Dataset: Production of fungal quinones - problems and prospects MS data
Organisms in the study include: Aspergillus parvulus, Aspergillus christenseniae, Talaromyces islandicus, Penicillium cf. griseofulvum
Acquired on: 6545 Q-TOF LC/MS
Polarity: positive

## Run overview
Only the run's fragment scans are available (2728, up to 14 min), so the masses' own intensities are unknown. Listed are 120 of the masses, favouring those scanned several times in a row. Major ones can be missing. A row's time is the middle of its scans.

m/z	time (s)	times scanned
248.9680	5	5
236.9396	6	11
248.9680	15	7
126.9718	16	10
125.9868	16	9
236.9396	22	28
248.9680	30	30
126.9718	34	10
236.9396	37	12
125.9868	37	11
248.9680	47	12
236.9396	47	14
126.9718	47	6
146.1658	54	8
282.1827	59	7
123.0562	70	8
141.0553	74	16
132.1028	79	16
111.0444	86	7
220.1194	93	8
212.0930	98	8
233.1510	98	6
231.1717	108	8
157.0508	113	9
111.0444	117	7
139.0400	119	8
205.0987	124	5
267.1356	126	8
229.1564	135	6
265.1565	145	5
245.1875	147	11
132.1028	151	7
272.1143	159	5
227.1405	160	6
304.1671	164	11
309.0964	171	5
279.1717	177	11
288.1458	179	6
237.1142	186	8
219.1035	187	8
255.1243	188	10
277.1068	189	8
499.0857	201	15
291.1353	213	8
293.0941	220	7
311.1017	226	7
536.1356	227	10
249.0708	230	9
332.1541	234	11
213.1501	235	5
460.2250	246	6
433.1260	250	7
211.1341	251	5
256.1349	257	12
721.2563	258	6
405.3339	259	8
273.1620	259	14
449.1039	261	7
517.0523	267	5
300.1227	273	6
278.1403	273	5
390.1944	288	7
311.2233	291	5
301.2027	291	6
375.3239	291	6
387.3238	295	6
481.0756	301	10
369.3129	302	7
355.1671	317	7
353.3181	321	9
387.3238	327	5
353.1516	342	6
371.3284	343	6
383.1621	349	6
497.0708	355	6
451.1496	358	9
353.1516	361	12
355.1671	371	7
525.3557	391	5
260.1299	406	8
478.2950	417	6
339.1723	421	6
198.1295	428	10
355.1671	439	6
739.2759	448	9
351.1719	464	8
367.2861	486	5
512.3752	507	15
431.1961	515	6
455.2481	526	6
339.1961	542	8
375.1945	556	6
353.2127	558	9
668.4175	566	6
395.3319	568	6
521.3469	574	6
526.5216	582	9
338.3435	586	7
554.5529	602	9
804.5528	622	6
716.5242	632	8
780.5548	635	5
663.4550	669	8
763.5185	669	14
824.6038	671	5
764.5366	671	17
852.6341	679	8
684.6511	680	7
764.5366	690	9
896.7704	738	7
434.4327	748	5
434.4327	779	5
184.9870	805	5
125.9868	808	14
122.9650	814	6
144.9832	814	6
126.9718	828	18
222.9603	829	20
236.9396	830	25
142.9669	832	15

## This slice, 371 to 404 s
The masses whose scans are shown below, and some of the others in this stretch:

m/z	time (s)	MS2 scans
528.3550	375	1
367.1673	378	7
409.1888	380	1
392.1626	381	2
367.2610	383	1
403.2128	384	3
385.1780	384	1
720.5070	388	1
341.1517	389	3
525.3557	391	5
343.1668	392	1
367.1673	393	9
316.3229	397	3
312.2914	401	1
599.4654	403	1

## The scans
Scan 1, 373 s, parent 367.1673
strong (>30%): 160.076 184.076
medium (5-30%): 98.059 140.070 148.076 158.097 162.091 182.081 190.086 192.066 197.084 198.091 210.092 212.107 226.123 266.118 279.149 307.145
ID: Best formula C21H22N2O4 as [M+H]+; not identified further.
Assigned peaks: 98.059 C5H8NO+; 140.070 C7H10NO2+; 148.076 C9H10NO+; 158.097 C11H12N+; 160.076 C10H10NO+; 162.091 C10H12NO+; 182.081 C9H12NO3+; 184.076 C12H10NO+; 190.086 C11H12NO2+; 192.066 C10H10NO3+; 198.091 C13H12NO+; 210.092 C14H12NO+; 212.107 C14H14NO+; 226.123 C15H16NO+; 266.118 C17H16NO2+; 279.149 C18H19N2O+ (C3H4O3 lost); 307.145 C19H19N2O2+ (C2H4O2 lost)

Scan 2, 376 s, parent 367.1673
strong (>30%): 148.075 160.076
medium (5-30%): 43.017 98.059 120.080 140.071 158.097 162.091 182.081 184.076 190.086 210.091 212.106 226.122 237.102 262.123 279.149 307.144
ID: Likely formula C21H22N2O4 ([M+H]+, ion C21H23N2O4+). Confidence 0.94.
Structure candidates for C21H22N2O4 [M+H]+, most likely first: 42% Speradine a, CC(=O)C1=C(O)C2C3C4C(=O)N(C)c5cccc(c54)CC3C(C)(C)N2C1=O; 58% not listed
Assigned peaks: 43.017 C2H3O+; 98.059 C5H8NO+; 120.080 C8H10N+; 140.071 C7H10NO2+; 148.075 C9H10NO+; 158.097 C11H12N+; 160.076 C10H10NO+; 162.091 C10H12NO+; 182.081 C9H12NO3+; 184.076 C12H10NO+; 190.086 C11H12NO2+; 210.091 C14H12NO+; 212.106 C14H14NO+; 226.122 C15H16NO+; 237.102 C15H13N2O+; 262.123 C18H16NO+; 279.149 C18H19N2O+ (C3H4O3 lost); 307.144 C19H19N2O2+ (C2H4O2 lost)

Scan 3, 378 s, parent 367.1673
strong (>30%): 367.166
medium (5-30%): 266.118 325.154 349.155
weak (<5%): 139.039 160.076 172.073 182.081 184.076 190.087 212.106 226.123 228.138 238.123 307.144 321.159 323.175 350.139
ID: Likely formula C21H22N2O4 ([M+H]+, ion C21H23N2O4+). Confidence 0.97.
Structure candidates for C21H22N2O4 [M+H]+, most likely first: 40% Speradine a, CC(=O)C1=C(O)C2C3C4C(=O)N(C)c5cccc(c54)CC3C(C)(C)N2C1=O; 60% not listed
Assigned peaks: 139.039 C7H7O3+; 160.076 C10H10NO+; 182.081 C9H12NO3+; 184.076 C12H10NO+; 226.123 C15H16NO+; 228.138 C15H18NO+; 238.123 C16H16NO+; 266.118 C17H16NO2+; 307.144 C19H19N2O2+ (C2H4O2 lost); 323.175 C20H23N2O2+ (CO2 lost); 325.154 C19H21N2O3+ (C2H2O lost); 349.155 C21H21N2O3+ (H2O lost); 350.139 C21H20NO4+ (NH3 lost); 367.166 precursor

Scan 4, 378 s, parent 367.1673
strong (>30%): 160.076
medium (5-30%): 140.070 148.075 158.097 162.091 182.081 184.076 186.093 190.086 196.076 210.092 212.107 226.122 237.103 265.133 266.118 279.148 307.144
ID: Likely formula C21H22N2O4 ([M+H]+, ion C21H23N2O4+). Confidence 0.94.
Structure candidates for C21H22N2O4 [M+H]+, most likely first: 42% Speradine a, CC(=O)C1=C(O)C2C3C4C(=O)N(C)c5cccc(c54)CC3C(C)(C)N2C1=O; 58% not listed
Assigned peaks: 140.070 C7H10NO2+; 148.075 C9H10NO+; 158.097 C11H12N+; 160.076 C10H10NO+; 162.091 C10H12NO+; 182.081 C9H12NO3+; 184.076 C12H10NO+; 190.086 C11H12NO2+; 196.076 C13H10NO+; 210.092 C14H12NO+; 212.107 C14H14NO+; 226.122 C15H16NO+; 237.103 C15H13N2O+; 265.133 C17H17N2O+; 266.118 C17H16NO2+; 279.148 C18H19N2O+ (C3H4O3 lost); 307.144 C19H19N2O2+ (C2H4O2 lost)

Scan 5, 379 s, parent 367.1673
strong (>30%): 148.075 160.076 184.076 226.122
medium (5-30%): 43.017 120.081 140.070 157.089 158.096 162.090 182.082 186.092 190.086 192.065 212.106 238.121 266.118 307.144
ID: Level 4: C21H22N2O4 | [M+H]+.
Assigned peaks: 120.081 C8H10N+; 140.070 C7H10NO2+; 148.075 C9H10NO+; 158.096 C11H12N+; 160.076 C10H10NO+; 162.090 C10H12NO+; 184.076 C12H10NO+; 186.092 C12H12NO+; 190.086 C11H12NO2+; 192.065 C10H10NO3+; 212.106 C14H14NO+; 226.122 C15H16NO+; 238.121 C16H16NO+; 266.118 C17H16NO2+; 307.144 C19H19N2O2+ (C2H4O2 lost)

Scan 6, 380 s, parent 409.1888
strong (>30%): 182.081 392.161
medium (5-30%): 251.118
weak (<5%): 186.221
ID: Best ion formula, uncertain: C22H25N4O4+. Confidence 0.66.
Assigned peaks: 182.081 C9H12NO3+; 251.118 C16H15N2O+; 392.161 C22H22N3O4+ (NH3 lost)

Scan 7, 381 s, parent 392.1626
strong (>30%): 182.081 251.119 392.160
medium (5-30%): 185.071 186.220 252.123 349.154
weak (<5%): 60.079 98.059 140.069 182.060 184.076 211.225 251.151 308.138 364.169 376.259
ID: Best ion formula, uncertain: C22H22N3O4+. Confidence 0.50.
Assigned peaks: 98.059 C5H8NO+; 140.069 C7H10NO2+; 182.081 C9H12NO3+; 185.071 C11H9N2O+; 308.138 C18H18N3O2+ (C4H4O2 lost); 349.154 C21H21N2O3+ (HNCO lost); 392.160 precursor

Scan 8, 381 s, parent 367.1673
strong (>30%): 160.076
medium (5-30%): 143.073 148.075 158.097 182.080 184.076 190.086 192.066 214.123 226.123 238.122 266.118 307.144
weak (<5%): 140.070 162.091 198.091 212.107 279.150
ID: Likely formula C21H22N2O4 ([M+H]+, ion C21H23N2O4+). Confidence 0.95.
Structure candidates for C21H22N2O4 [M+H]+, most likely first: 42% Speradine a, CC(=O)C1=C(O)C2C3C4C(=O)N(C)c5cccc(c54)CC3C(C)(C)N2C1=O; 58% not listed
Assigned peaks: 140.070 C7H10NO2+; 148.075 C9H10NO+; 158.097 C11H12N+; 160.076 C10H10NO+; 162.091 C10H12NO+; 182.080 C9H12NO3+; 184.076 C12H10NO+; 190.086 C11H12NO2+; 192.066 C10H10NO3+; 198.091 C13H12NO+; 212.107 C14H14NO+; 214.123 C14H16NO+; 226.123 C15H16NO+; 238.122 C16H16NO+; 266.118 C17H16NO2+; 307.144 C19H19N2O2+ (C2H4O2 lost)

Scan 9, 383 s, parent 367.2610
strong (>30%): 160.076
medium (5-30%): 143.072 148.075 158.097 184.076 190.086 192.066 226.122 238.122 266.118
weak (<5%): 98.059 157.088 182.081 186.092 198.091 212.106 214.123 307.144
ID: Candidate ion formulas, none certain: C20H35N2O4+ 0.51. The first would be C20H34N2O4 as [M+H]+. Assuming C20H35N2O4+: fragment formulas: 192.066 C10H10NO3+, 190.086 C11H12NO2+, 184.076 C12H10NO+, 182.081 C9H12NO3+, 160.076 C10H10NO+, 158.097 C11H12N+, 148.075 C9H10NO+.

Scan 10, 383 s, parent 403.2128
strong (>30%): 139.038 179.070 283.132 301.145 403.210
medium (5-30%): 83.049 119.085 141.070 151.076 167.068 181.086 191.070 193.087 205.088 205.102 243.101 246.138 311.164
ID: Likely Citreoviridin, COc1cc(=O)oc(C=CC=CC=CC(C)=CC2(C)OC(C)C(C)(O)C2O)c1C or a close isomer (C23H30O6, [M+H]+). Confidence 0.88.
Structure candidates for C23H30O6 [M+H]+, most likely first: 26% Citreoviridin, COc1cc(=O)oc(C=CC=CC=CC(C)=CC2(C)OC(C)C(C)(O)C2O)c1C; 74% not listed
Assigned peaks: 83.049 C5H7O+; 119.085 C9H11+; 139.038 C7H7O3+; 141.070 C11H9+; 151.076 C9H11O2+; 179.070 C10H11O3+; 181.086 C10H13O3+; 191.070 C11H11O3+; 205.102 C16H13+; 243.101 C15H15O3+; 283.132 C18H19O3+; 311.164 C20H23O3+ (C3H8O3 lost); 403.210 precursor

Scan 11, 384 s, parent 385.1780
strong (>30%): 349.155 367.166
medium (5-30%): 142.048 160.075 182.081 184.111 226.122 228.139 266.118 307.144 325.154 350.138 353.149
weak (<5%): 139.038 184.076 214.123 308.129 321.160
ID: Likely formula C21H24N2O5 ([M+H]+, ion C21H25N2O5+). Confidence 0.96.
Structure candidates for C21H24N2O5 [M+H]+, most likely first: 18% CC(=O)C1=C(O)C2C3C(Cc4cccc5c4C3(O)C(O)N5C)C(C)(C)N2C1=O (in silico); 82% not listed
Assigned peaks: 139.038 C7H7O3+; 160.075 C10H10NO+; 182.081 C9H12NO3+; 184.076 C12H10NO+; 184.111 C13H14N+; 214.123 C14H16NO+; 226.122 C15H16NO+; 228.139 C15H18NO+; 266.118 C17H16NO2+; 307.144 C19H19N2O2+ (C2H6O3 lost); 325.154 C19H21N2O3+ (C2H4O2 lost); 349.155 C21H21N2O3+ (2 H2O lost); 350.138 C21H20NO4+ (H2O + NH3 lost); 353.149 C20H21N2O4+ (CH4O lost); 367.166 C21H23N2O4+ (H2O lost)

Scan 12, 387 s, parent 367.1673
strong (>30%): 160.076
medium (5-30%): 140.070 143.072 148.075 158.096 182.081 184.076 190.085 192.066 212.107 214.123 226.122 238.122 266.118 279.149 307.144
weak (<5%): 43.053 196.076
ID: Likely formula C21H22N2O4 ([M+H]+, ion C21H23N2O4+). Confidence 0.96.
Structure candidates for C21H22N2O4 [M+H]+, most likely first: 42% Speradine a, CC(=O)C1=C(O)C2C3C4C(=O)N(C)c5cccc(c54)CC3C(C)(C)N2C1=O; 58% not listed
Assigned peaks: 43.053 C3H7+; 140.070 C7H10NO2+; 148.075 C9H10NO+; 158.096 C11H12N+; 160.076 C10H10NO+; 182.081 C9H12NO3+; 184.076 C12H10NO+; 190.085 C11H12NO2+; 192.066 C10H10NO3+; 196.076 C13H10NO+; 212.107 C14H14NO+; 214.123 C14H16NO+; 226.122 C15H16NO+; 238.122 C16H16NO+; 266.118 C17H16NO2+; 279.149 C18H19N2O+ (C3H4O3 lost); 307.144 C19H19N2O2+ (C2H4O2 lost)

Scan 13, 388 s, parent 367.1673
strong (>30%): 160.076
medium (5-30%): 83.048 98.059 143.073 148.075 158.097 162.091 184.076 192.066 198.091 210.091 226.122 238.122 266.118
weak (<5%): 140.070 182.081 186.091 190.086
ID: Likely formula C21H22N2O4 ([M+H]+, ion C21H23N2O4+). Confidence 0.95.
Structure candidates for C21H22N2O4 [M+H]+, most likely first: 42% Speradine a, CC(=O)C1=C(O)C2C3C4C(=O)N(C)c5cccc(c54)CC3C(C)(C)N2C1=O; 58% not listed
Assigned peaks: 83.048 C5H7O+; 98.059 C5H8NO+; 140.070 C7H10NO2+; 148.075 C9H10NO+; 158.097 C11H12N+; 160.076 C10H10NO+; 162.091 C10H12NO+; 182.081 C9H12NO3+; 184.076 C12H10NO+; 186.091 C12H12NO+; 190.086 C11H12NO2+; 192.066 C10H10NO3+; 198.091 C13H12NO+; 210.091 C14H12NO+; 226.122 C15H16NO+; 238.122 C16H16NO+; 266.118 C17H16NO2+

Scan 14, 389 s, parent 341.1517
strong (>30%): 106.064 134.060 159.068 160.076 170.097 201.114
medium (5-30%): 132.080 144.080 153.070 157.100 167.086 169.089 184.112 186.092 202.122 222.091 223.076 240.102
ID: Likely formula C19H20N2O4 ([M+H]+, ion C19H21N2O4+). Confidence 0.90.
Assigned peaks: 106.064 C7H8N+; 132.080 C9H10N+; 134.060 C8H8NO+; 144.080 C10H10N+; 153.070 C12H9+; 159.068 C10H9NO+•; 160.076 C10H10NO+; 167.086 C13H11+; 169.089 C12H11N+•; 184.112 C13H14N+; 186.092 C12H12NO+; 201.114 C13H15NO+•; 202.122 C13H16NO+; 222.091 C15H12NO+; 240.102 C15H14NO2+

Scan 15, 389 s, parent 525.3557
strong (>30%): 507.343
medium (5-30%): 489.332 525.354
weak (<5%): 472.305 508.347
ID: Best ion formula, uncertain: C28H49N2O7+. Confidence 0.51.
Assigned peaks: 489.332 C28H45N2O5+ (2 H2O lost); 507.343 C28H47N2O6+ (H2O lost); 525.354 precursor

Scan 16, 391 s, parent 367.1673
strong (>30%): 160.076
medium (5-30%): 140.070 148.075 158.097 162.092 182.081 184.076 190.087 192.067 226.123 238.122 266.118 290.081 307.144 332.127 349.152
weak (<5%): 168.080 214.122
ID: Likely formula C21H22N2O4 ([M+H]+, ion C21H23N2O4+). Confidence 0.95.
Structure candidates for C21H22N2O4 [M+H]+, most likely first: 42% Speradine a, CC(=O)C1=C(O)C2C3C4C(=O)N(C)c5cccc(c54)CC3C(C)(C)N2C1=O; 58% not listed
Assigned peaks: 140.070 C7H10NO2+; 148.075 C9H10NO+; 160.076 C10H10NO+; 168.080 C12H10N+; 182.081 C9H12NO3+; 184.076 C12H10NO+; 190.087 C11H12NO2+; 214.122 C14H16NO+; 226.123 C15H16NO+; 238.122 C16H16NO+; 266.118 C17H16NO2+; 290.081 C18H12NO3+; 307.144 C19H19N2O2+ (C2H4O2 lost); 332.127 C21H18NO3+ (H2O + NH3 lost); 349.152 C21H21N2O3+ (H2O lost)

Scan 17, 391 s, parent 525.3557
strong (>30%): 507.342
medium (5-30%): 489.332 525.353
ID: Best ion formula, uncertain: C28H49N2O7+. Confidence 0.51.
Assigned peaks: 489.332 C28H45N2O5+ (2 H2O lost); 507.342 C28H47N2O6+ (H2O lost); 525.353 precursor

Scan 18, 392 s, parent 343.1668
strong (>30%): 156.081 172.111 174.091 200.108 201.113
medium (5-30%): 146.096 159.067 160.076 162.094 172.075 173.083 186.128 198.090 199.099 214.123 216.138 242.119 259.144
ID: Likely formula C19H22N2O4 ([M+H]+, ion C19H23N2O4+). Confidence 0.81.
Structure candidates for C19H22N2O4 [M+H]+, most likely first: 44% Asperorydine I, CNc1cccc2c1C(=O)C1C(=O)N(C(=O)CC(C)=O)C(C)(C)C1C2; 56% not listed
Assigned peaks: 146.096 C10H12N+; 156.081 C11H10N+; 159.067 C10H9NO+•; 160.076 C10H10NO+; 172.075 C11H10NO+; 172.111 C12H14N+; 173.083 C11H11NO+•; 174.091 C11H12NO+; 186.128 C13H16N+; 198.090 C13H12NO+; 199.099 C13H13NO+•; 216.138 C14H18NO+; 259.144 C15H19N2O2+ (C4H4O2 lost)

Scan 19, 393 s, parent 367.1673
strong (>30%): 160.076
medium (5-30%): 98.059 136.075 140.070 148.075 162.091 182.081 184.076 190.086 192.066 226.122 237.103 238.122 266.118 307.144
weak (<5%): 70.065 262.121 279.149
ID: Likely formula C21H22N2O4 ([M+H]+, ion C21H23N2O4+). Confidence 0.95.
Structure candidates for C21H22N2O4 [M+H]+, most likely first: 42% Speradine a, CC(=O)C1=C(O)C2C3C4C(=O)N(C)c5cccc(c54)CC3C(C)(C)N2C1=O; 58% not listed
Assigned peaks: 70.065 C4H8N+; 98.059 C5H8NO+; 136.075 C8H10NO+; 140.070 C7H10NO2+; 148.075 C9H10NO+; 160.076 C10H10NO+; 162.091 C10H12NO+; 182.081 C9H12NO3+; 184.076 C12H10NO+; 190.086 C11H12NO2+; 192.066 C10H10NO3+; 226.122 C15H16NO+; 237.103 C15H13N2O+; 238.122 C16H16NO+; 262.121 C18H16NO+; 266.118 C17H16NO2+; 307.144 C19H19N2O2+ (C2H4O2 lost)

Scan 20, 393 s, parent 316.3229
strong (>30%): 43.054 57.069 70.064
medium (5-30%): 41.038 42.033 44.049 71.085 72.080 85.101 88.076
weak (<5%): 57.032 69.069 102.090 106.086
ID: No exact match. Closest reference: 2,2'-(Tetradecylimino)diethanol, CCCCCCCCCCCCCCN(CCO)CCO ([M+H]+ 302.3054), shifted by +14.0157 (+CH2). Likely C19H41NO2, observed as [M+H]+. Probably one more CH2 (methylated form or homolog); the site is not known.
Assigned peaks: 41.038 C3H5+; 42.033 C2H4N+; 43.054 C3H7+; 44.049 C2H6N+; 57.069 C4H9+; 69.069 C5H9+; 70.064 C4H8N+; 71.085 C5H11+; 85.101 C6H13+; 88.076 C4H10NO+; 102.090 C5H12NO+; 106.086 C4H12NO2+

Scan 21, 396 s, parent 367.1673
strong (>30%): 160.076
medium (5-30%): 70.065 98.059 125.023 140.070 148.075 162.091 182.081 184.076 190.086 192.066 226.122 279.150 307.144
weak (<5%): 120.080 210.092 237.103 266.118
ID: Likely formula C21H22N2O4 ([M+H]+, ion C21H23N2O4+). Confidence 0.95.
Structure candidates for C21H22N2O4 [M+H]+, most likely first: 42% Speradine a, CC(=O)C1=C(O)C2C3C4C(=O)N(C)c5cccc(c54)CC3C(C)(C)N2C1=O; 58% not listed
Assigned peaks: 70.065 C4H8N+; 98.059 C5H8NO+; 120.080 C8H10N+; 125.023 C6H5O3+; 140.070 C7H10NO2+; 148.075 C9H10NO+; 160.076 C10H10NO+; 162.091 C10H12NO+; 182.081 C9H12NO3+; 184.076 C12H10NO+; 190.086 C11H12NO2+; 192.066 C10H10NO3+; 210.092 C14H12NO+; 226.122 C15H16NO+; 237.103 C15H13N2O+; 266.118 C17H16NO2+; 279.150 C18H19N2O+ (C3H4O3 lost); 307.144 C19H19N2O2+ (C2H4O2 lost)

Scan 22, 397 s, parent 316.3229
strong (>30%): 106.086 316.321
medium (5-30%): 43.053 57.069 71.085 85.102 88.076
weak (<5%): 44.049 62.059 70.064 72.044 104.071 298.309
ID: The ion is C19H42NO2+. Confidence 1.00.
Assigned peaks: 43.053 C3H7+; 57.069 C4H9+; 71.085 C5H11+; 85.102 C6H13+; 316.321 precursor

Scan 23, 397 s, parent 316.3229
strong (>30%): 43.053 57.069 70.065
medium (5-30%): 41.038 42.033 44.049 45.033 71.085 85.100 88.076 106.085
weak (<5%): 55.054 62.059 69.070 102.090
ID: Likely formula C19H41NO2 ([M+H]+, ion C19H42NO2+). Confidence 0.94.
Structure candidates for C19H41NO2 [M+H]+, most likely first: 44% 2-[2-hydroxyethyl(pentadecyl)amino]ethanol, CCCCCCCCCCCCCCCN(CCO)CCO; 4% 2-[2-hydroxyethyl(13-methyltetradecyl)amino]ethanol, CC(C)CCCCCCCCCCCCN(CCO)CCO; 52% not listed
Assigned peaks: 41.038 C3H5+; 42.033 C2H4N+; 43.053 C3H7+; 44.049 C2H6N+; 45.033 C2H5O+; 57.069 C4H9+; 70.065 C4H8N+; 71.085 C5H11+; 88.076 C4H10NO+; 106.085 C4H12NO2+

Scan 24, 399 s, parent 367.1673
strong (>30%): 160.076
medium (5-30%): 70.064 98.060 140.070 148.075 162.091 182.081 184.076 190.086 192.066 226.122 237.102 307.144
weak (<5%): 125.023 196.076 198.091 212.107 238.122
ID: Likely formula C21H22N2O4 ([M+H]+, ion C21H23N2O4+). Confidence 0.94.
Structure candidates for C21H22N2O4 [M+H]+, most likely first: 42% Speradine a, CC(=O)C1=C(O)C2C3C4C(=O)N(C)c5cccc(c54)CC3C(C)(C)N2C1=O; 58% not listed
Assigned peaks: 70.064 C4H8N+; 98.060 C5H8NO+; 125.023 C6H5O3+; 140.070 C7H10NO2+; 148.075 C9H10NO+; 160.076 C10H10NO+; 162.091 C10H12NO+; 182.081 C9H12NO3+; 184.076 C12H10NO+; 190.086 C11H12NO2+; 192.066 C10H10NO3+; 196.076 C13H10NO+; 198.091 C13H12NO+; 212.107 C14H14NO+; 226.122 C15H16NO+; 237.102 C15H13N2O+; 238.122 C16H16NO+; 307.144 C19H19N2O2+ (C2H4O2 lost)

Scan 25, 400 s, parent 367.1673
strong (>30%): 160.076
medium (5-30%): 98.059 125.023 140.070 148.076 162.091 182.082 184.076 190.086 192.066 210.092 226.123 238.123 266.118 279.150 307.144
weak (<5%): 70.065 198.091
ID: Likely formula C21H22N2O4 ([M+H]+, ion C21H23N2O4+). Confidence 0.94.
Structure candidates for C21H22N2O4 [M+H]+, most likely first: 42% Speradine a, CC(=O)C1=C(O)C2C3C4C(=O)N(C)c5cccc(c54)CC3C(C)(C)N2C1=O; 58% not listed
Assigned peaks: 70.065 C4H8N+; 98.059 C5H8NO+; 125.023 C6H5O3+; 140.070 C7H10NO2+; 148.076 C9H10NO+; 160.076 C10H10NO+; 162.091 C10H12NO+; 184.076 C12H10NO+; 190.086 C11H12NO2+; 192.066 C10H10NO3+; 198.091 C13H12NO+; 226.123 C15H16NO+; 238.123 C16H16NO+; 266.118 C17H16NO2+; 307.144 C19H19N2O2+ (C2H4O2 lost)

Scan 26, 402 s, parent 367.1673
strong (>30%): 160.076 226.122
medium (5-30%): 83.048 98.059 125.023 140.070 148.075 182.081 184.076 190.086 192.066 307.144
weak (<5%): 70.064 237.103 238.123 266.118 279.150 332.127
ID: Likely formula C21H22N2O4 ([M+H]+, ion C21H23N2O4+). Confidence 0.94.
Structure candidates for C21H22N2O4 [M+H]+, most likely first: 42% Speradine a, CC(=O)C1=C(O)C2C3C4C(=O)N(C)c5cccc(c54)CC3C(C)(C)N2C1=O; 58% not listed
Assigned peaks: 70.064 C4H8N+; 83.048 C5H7O+; 98.059 C5H8NO+; 125.023 C6H5O3+; 140.070 C7H10NO2+; 148.075 C9H10NO+; 160.076 C10H10NO+; 182.081 C9H12NO3+; 184.076 C12H10NO+; 190.086 C11H12NO2+; 192.066 C10H10NO3+; 226.122 C15H16NO+; 238.123 C16H16NO+; 266.118 C17H16NO2+; 307.144 C19H19N2O2+ (C2H4O2 lost)

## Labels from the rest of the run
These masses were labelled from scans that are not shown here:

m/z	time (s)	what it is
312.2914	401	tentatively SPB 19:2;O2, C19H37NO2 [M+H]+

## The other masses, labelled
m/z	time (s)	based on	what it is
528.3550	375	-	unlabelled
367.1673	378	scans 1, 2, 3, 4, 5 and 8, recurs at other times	probably C21H22N2O4 [M+H]+ (perhaps background, or a peak's tail)
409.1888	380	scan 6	tentatively C22H25N4O4+
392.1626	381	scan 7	tentatively C22H22N3O4+
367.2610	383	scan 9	unlabelled
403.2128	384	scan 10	likely Citreoviridin or an isomer, C23H30O6 [M+H]+
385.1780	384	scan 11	probably C21H24N2O5 [M+H]+
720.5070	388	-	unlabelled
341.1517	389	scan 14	probably C19H20N2O4 [M+H]+
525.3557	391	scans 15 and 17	tentatively C28H49N2O7+
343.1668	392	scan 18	probably C19H22N2O4 [M+H]+
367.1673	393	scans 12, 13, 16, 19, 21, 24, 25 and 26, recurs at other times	probably C21H22N2O4 [M+H]+ (perhaps background, or a peak's tail)
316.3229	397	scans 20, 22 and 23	probably C19H41NO2 [M+H]+
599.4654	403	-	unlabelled